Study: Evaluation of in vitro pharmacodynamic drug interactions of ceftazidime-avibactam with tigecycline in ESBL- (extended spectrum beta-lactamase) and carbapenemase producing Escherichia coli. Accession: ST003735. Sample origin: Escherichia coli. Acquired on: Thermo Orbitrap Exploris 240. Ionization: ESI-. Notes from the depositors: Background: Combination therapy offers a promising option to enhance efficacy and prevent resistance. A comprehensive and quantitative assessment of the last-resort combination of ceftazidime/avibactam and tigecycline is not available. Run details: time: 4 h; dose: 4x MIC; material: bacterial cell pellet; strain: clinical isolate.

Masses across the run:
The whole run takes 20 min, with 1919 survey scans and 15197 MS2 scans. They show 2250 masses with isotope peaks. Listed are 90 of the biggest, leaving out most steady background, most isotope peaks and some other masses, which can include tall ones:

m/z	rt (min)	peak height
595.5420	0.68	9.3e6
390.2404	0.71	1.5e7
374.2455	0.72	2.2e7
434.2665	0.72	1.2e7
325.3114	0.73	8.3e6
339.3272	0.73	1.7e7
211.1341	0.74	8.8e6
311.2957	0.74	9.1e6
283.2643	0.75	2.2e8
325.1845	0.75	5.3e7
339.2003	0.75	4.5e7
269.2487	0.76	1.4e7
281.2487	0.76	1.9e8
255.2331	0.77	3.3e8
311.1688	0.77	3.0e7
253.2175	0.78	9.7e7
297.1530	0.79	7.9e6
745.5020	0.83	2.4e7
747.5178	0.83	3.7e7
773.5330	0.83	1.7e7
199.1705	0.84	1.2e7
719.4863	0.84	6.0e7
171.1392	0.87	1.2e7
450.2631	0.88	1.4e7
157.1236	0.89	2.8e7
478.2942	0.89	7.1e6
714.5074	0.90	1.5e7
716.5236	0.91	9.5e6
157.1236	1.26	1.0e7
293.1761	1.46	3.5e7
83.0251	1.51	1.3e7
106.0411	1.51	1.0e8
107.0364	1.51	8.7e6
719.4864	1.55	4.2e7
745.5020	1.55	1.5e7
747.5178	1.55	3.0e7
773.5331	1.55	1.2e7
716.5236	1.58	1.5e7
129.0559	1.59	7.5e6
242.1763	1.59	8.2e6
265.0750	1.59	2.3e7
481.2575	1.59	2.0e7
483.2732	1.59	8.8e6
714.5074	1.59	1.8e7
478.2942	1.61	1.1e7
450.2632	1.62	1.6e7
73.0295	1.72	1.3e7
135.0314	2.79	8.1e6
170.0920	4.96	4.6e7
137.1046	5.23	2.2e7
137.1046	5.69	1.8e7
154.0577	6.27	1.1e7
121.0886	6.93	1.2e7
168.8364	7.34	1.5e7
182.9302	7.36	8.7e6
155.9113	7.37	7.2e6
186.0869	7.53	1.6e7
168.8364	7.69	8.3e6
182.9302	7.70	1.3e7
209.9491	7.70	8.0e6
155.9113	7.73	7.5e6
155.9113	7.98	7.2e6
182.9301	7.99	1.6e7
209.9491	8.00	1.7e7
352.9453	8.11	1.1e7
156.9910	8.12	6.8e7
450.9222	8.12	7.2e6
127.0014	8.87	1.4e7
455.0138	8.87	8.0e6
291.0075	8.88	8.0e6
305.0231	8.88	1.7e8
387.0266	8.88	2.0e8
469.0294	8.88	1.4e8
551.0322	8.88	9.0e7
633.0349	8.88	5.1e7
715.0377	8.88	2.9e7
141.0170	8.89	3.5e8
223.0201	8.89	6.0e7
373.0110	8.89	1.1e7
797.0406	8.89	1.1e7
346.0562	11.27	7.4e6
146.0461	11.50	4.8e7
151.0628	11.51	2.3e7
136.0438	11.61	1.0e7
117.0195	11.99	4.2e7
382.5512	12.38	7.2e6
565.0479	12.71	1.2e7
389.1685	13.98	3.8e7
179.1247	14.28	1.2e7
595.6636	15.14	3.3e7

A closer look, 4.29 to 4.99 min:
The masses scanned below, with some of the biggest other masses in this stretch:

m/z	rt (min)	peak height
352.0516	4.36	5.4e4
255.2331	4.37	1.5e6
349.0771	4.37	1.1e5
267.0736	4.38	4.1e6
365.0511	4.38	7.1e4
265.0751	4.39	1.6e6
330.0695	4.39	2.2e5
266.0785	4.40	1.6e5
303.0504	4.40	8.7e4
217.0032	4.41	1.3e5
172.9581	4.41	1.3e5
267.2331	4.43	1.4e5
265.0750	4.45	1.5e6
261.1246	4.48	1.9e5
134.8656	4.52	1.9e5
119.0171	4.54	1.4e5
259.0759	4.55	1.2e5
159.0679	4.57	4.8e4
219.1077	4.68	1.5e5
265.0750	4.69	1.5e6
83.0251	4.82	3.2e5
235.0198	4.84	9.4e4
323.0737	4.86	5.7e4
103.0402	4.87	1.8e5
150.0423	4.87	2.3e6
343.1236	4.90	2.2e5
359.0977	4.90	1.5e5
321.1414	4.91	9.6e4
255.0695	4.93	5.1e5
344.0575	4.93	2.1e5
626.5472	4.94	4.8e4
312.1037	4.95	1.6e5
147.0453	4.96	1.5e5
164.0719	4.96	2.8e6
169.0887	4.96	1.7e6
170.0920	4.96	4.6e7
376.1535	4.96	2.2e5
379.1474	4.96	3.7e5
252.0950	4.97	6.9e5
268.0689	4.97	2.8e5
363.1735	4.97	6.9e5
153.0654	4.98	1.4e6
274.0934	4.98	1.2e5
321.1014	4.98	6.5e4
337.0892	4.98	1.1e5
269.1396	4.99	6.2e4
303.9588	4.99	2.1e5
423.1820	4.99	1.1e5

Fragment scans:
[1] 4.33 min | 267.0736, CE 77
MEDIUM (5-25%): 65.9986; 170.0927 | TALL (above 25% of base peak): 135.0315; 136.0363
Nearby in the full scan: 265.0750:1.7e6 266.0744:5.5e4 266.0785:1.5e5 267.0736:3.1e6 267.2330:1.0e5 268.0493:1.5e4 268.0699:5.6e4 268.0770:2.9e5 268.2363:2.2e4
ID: Tentatively Inosine, O=c1nc[nH]c2c1ncn2C1OC(CO)C(O)C1O (C10H12N4O5, [M-H]-). Confidence 0.53.
Fragment ions: 65.9986: C3NO-; 135.0315: C5H3N4O-
Chance of each structure for C10H12N4O5 [M-H]-: Inosine, O=c1nc[nH]c2c1ncn2C1OC(CO)C(O)C1O, p=0.53; Allopurinol riboside, OCC1OC(n2ncc3c(O)ncnc32)C(O)C1O, p=0.12; 2-(hydroxymethyl)-5-(7H-purin-6-yloxy)oxolane-3,4-diol, OCC1OC(Oc2ncnc3nc[nH]c23)C(O)C1O, p=0.05; 2-(6-hydroxypurin-9-yl)oxane-3,4,5-triol, Oc1ncnc2c1ncn2C1OCC(O)C(O)C1O, p=0.04; 2-(hydroxymethyl)-5-(2-hydroxypurin-9-yl)oxolane-3,4-diol, O=c1nc2c(c[nH]1)ncn2C1OC(CO)C(O)C1O, p=0.03; none of these, p=0.23

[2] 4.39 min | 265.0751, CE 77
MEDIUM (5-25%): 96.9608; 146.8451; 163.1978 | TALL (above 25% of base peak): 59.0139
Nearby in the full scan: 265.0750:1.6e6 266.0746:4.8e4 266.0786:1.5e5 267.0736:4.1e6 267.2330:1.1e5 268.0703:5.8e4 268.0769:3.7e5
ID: Ion formula probably C10H17O6S-. Confidence 0.88.
Fragment ions: 59.0139: C2H3O2-; 96.9608: HO4S-

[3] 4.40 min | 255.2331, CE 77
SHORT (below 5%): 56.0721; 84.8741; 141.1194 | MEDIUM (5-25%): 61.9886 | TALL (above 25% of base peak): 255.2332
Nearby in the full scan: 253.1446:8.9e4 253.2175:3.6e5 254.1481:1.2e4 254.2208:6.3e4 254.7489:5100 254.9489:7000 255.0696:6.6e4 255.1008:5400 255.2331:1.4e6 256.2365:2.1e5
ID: The ion is C16H31O2-.

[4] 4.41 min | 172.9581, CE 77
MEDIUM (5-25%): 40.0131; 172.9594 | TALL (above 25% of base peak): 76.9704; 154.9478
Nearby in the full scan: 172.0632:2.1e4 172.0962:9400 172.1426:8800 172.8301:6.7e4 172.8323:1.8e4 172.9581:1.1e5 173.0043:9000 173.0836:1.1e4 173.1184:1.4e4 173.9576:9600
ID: Ion formula probably C2H5O5S2-. This scan alone may not settle the call. Confidence 0.71. The spectrum may be mixed.
Fragment ions: 76.9704: CHO2S-; 154.9478: C2H3O4S2-; 172.9594: C2H5O5S2- precursor

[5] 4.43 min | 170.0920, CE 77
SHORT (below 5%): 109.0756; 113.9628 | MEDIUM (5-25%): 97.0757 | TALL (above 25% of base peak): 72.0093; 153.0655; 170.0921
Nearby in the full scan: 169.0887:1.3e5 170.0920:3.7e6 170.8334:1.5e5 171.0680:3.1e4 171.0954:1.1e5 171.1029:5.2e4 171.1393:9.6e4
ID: Neutral losses: NH3 to 153.0655.

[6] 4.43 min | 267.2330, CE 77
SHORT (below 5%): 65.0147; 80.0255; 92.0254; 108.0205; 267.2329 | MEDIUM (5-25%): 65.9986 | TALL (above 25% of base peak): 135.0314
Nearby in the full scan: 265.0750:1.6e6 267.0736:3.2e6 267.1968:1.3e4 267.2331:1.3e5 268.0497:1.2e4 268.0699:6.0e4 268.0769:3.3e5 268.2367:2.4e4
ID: Ion formula probably C17H31O2-. Some main peaks are unassigned, so the spectrum may be mixed. The spectrum may be mixed.

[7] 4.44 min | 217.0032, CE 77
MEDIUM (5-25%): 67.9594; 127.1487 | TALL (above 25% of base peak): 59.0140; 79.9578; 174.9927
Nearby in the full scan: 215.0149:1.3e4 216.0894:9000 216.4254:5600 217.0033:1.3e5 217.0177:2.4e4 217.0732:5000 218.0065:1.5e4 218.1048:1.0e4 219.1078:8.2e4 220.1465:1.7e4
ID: Neutral losses: C2H2O to 174.9927.

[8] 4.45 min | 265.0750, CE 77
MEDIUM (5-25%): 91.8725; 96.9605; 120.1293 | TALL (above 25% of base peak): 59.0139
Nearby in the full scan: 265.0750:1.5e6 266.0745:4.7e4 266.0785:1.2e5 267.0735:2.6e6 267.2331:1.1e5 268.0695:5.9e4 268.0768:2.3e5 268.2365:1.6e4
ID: Ion formula probably C10H17O6S-. Confidence 0.83.
Fragment ions: 59.0139: C2H3O2-; 96.9605: HO4S-

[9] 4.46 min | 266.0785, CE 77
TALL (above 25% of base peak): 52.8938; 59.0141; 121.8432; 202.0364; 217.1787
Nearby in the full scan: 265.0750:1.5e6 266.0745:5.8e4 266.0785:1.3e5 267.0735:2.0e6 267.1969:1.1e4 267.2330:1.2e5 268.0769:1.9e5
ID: Ion formula probably C11H12N3O5-. This scan alone may not settle the call. Some main peaks are unassigned, so the spectrum may be mixed.

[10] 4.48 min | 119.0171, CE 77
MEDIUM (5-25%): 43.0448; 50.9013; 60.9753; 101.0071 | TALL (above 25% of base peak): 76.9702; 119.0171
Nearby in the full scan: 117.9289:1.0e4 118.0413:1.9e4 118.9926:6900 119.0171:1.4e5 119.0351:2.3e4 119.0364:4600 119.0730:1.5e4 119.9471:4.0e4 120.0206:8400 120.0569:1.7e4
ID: Ion formula probably C4H7O2S-. Confidence 0.51.
Fragment ions: 60.9753: CHOS-; 76.9702: CHO2S-; 101.0071: C4H5OS-; 119.0171: C4H7O2S- precursor

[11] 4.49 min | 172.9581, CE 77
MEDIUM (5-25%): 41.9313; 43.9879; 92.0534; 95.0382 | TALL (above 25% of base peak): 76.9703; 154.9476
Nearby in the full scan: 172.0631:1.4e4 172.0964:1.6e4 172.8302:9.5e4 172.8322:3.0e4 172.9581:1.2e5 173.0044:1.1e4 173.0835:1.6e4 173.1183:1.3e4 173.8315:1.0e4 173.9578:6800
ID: Reads as inorganic or metal-containing ion. Confidence 0.65. The spectrum may be mixed.

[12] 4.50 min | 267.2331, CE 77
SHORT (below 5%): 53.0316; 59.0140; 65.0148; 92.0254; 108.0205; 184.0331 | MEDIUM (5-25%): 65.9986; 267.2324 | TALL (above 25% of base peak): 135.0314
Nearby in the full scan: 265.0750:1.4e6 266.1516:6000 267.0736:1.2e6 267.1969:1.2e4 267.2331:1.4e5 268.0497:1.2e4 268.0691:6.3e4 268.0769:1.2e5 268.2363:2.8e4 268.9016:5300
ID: Ion formula probably C17H31O2-. Some main peaks are unassigned, so the spectrum may be mixed. The spectrum may be mixed.

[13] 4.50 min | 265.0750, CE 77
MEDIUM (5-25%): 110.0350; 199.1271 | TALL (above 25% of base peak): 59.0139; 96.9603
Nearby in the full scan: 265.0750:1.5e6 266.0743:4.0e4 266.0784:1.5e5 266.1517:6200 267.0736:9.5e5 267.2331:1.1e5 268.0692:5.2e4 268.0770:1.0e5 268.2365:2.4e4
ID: Ion formula probably C10H17O6S-. Confidence 0.71.
Fragment ions: 59.0139: C2H3O2-; 96.9603: HO4S-

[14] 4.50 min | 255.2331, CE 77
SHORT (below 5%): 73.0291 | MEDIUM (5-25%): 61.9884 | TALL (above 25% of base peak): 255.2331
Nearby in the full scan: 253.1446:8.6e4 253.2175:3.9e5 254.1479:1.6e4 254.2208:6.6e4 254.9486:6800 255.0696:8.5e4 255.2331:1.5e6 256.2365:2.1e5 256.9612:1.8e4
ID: Ion formula probably C16H31O2-. This scan alone may not settle the call.

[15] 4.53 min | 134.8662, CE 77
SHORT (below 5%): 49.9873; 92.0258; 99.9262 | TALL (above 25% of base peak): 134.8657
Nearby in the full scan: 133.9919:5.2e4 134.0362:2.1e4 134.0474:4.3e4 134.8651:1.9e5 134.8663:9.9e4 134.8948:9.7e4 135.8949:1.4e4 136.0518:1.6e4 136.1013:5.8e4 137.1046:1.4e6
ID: Reads as inorganic or metal-containing ion. This scan alone may not settle the call. Confidence 0.78. The spectrum may be mixed.

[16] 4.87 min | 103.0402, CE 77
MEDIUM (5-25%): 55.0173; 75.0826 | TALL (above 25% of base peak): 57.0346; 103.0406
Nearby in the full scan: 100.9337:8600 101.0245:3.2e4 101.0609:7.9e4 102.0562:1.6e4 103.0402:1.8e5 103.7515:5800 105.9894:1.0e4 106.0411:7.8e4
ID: The ion is C4H7O3-. Confidence 1.00.
Fragment ions: 57.0346: C3H5O-; 103.0406: C4H7O3- precursor

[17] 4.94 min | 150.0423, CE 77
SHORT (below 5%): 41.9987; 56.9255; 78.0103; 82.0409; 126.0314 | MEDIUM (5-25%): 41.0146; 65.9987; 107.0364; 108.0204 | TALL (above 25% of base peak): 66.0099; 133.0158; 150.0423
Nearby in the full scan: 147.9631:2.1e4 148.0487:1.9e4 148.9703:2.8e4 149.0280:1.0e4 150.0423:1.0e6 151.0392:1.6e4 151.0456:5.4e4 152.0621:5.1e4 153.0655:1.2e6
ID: guanine, C5H5N5O, [M-H]-, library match (level 2). SMILES c1(=O)nc(N)[nH]c2nc[nH]c12.
Fragment ions: 78.0103: C3N3-; 82.0409: C3H4N3-; 107.0364: C4H3N4-; 108.0204: C4H2N3O-; 150.0423: C5H4N5O- precursor

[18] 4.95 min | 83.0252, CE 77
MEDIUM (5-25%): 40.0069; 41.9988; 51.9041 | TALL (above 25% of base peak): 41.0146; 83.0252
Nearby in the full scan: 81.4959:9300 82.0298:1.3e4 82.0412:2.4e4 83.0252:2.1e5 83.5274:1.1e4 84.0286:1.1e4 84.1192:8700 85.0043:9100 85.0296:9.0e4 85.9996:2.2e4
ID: C3H3N2O-; most likely C3H4N2O as [M-H]-. No structure assigned. Confidence 0.94.
Fragment ions: 41.9988: CNO-; 83.0252: C3H3N2O- precursor
Chance of each structure for C3H4N2O [M-H]-: N-cyanoacetamide, CC(=O)NC#N, p=0.24; none of these, p=0.76

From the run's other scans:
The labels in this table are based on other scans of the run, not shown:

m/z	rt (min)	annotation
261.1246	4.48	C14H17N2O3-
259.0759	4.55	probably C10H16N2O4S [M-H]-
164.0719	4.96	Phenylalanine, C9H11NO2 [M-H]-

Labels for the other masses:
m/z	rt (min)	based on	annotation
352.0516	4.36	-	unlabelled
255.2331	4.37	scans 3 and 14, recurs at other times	probably C16H31O2- (perhaps background, or a peak's tail)
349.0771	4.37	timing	probably [M-H+CH3COONa]- of the molecule that gives 267.0736 (tentatively Inosine)
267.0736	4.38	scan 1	tentatively Inosine, C10H12N4O5 [M-H]-
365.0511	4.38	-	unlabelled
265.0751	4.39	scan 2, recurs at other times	tentatively C10H17O6S- (perhaps background, or a peak's tail)
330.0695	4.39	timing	probably [M+NO3]- of the molecule that gives 267.0736 (tentatively Inosine)
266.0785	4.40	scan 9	tentatively C11H12N3O5- (the spectrum may be mixed)
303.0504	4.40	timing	probably [M+Cl]- of the molecule that gives 267.0736 (tentatively Inosine)
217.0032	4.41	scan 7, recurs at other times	unlabelled (perhaps background, or a peak's tail)
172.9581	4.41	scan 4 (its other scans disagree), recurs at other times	tentatively C2H5O5S2- (the spectrum may be mixed) (perhaps background, or a peak's tail)
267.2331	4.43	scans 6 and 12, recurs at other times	tentatively C17H31O2- (the spectrum may be mixed) (perhaps background, or a peak's tail)
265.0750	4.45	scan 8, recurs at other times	tentatively C10H17O6S- (perhaps background, or a peak's tail)
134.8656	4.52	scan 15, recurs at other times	probably an inorganic or metal-containing ion (perhaps background, or a peak's tail)
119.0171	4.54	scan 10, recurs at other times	tentatively C4H7O2S- (perhaps background, or a peak's tail)
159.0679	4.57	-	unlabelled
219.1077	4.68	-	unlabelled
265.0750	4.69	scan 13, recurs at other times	tentatively C10H17O6S- (perhaps background, or a peak's tail)
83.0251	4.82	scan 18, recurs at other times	probably C3H4N2O [M-H]- (perhaps background, or a peak's tail)
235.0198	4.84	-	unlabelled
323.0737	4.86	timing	probably [2M+Na-2H]- of the molecule that gives 150.0423 (putatively guanine)
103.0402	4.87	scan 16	C4H7O3-
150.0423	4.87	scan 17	putatively guanine, C5H5N5O [M-H]-
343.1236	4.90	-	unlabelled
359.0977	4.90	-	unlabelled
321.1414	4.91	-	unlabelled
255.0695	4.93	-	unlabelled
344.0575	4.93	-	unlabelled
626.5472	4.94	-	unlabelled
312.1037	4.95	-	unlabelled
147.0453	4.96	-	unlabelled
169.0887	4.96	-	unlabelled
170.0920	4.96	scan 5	unlabelled
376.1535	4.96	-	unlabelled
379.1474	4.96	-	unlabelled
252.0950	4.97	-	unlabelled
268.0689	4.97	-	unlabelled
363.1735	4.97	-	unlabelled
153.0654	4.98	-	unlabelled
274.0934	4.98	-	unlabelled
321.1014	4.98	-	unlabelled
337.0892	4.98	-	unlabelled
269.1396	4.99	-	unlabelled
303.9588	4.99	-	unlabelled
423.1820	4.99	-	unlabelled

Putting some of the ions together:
- At 4.38 min, 4 masses probably come from one molecule, tentatively Inosine (C10H12N4O5): 267.0736 [M-H]-, 303.0504 [M+Cl]-, 330.0695 [M+NO3]- and 349.0771 [M-H+CH3COONa]-.
- At 4.87 min, 2 masses probably come from one molecule, putatively guanine (C5H5N5O): 150.0423 [M-H]- and 323.0737 [2M+Na-2H]-.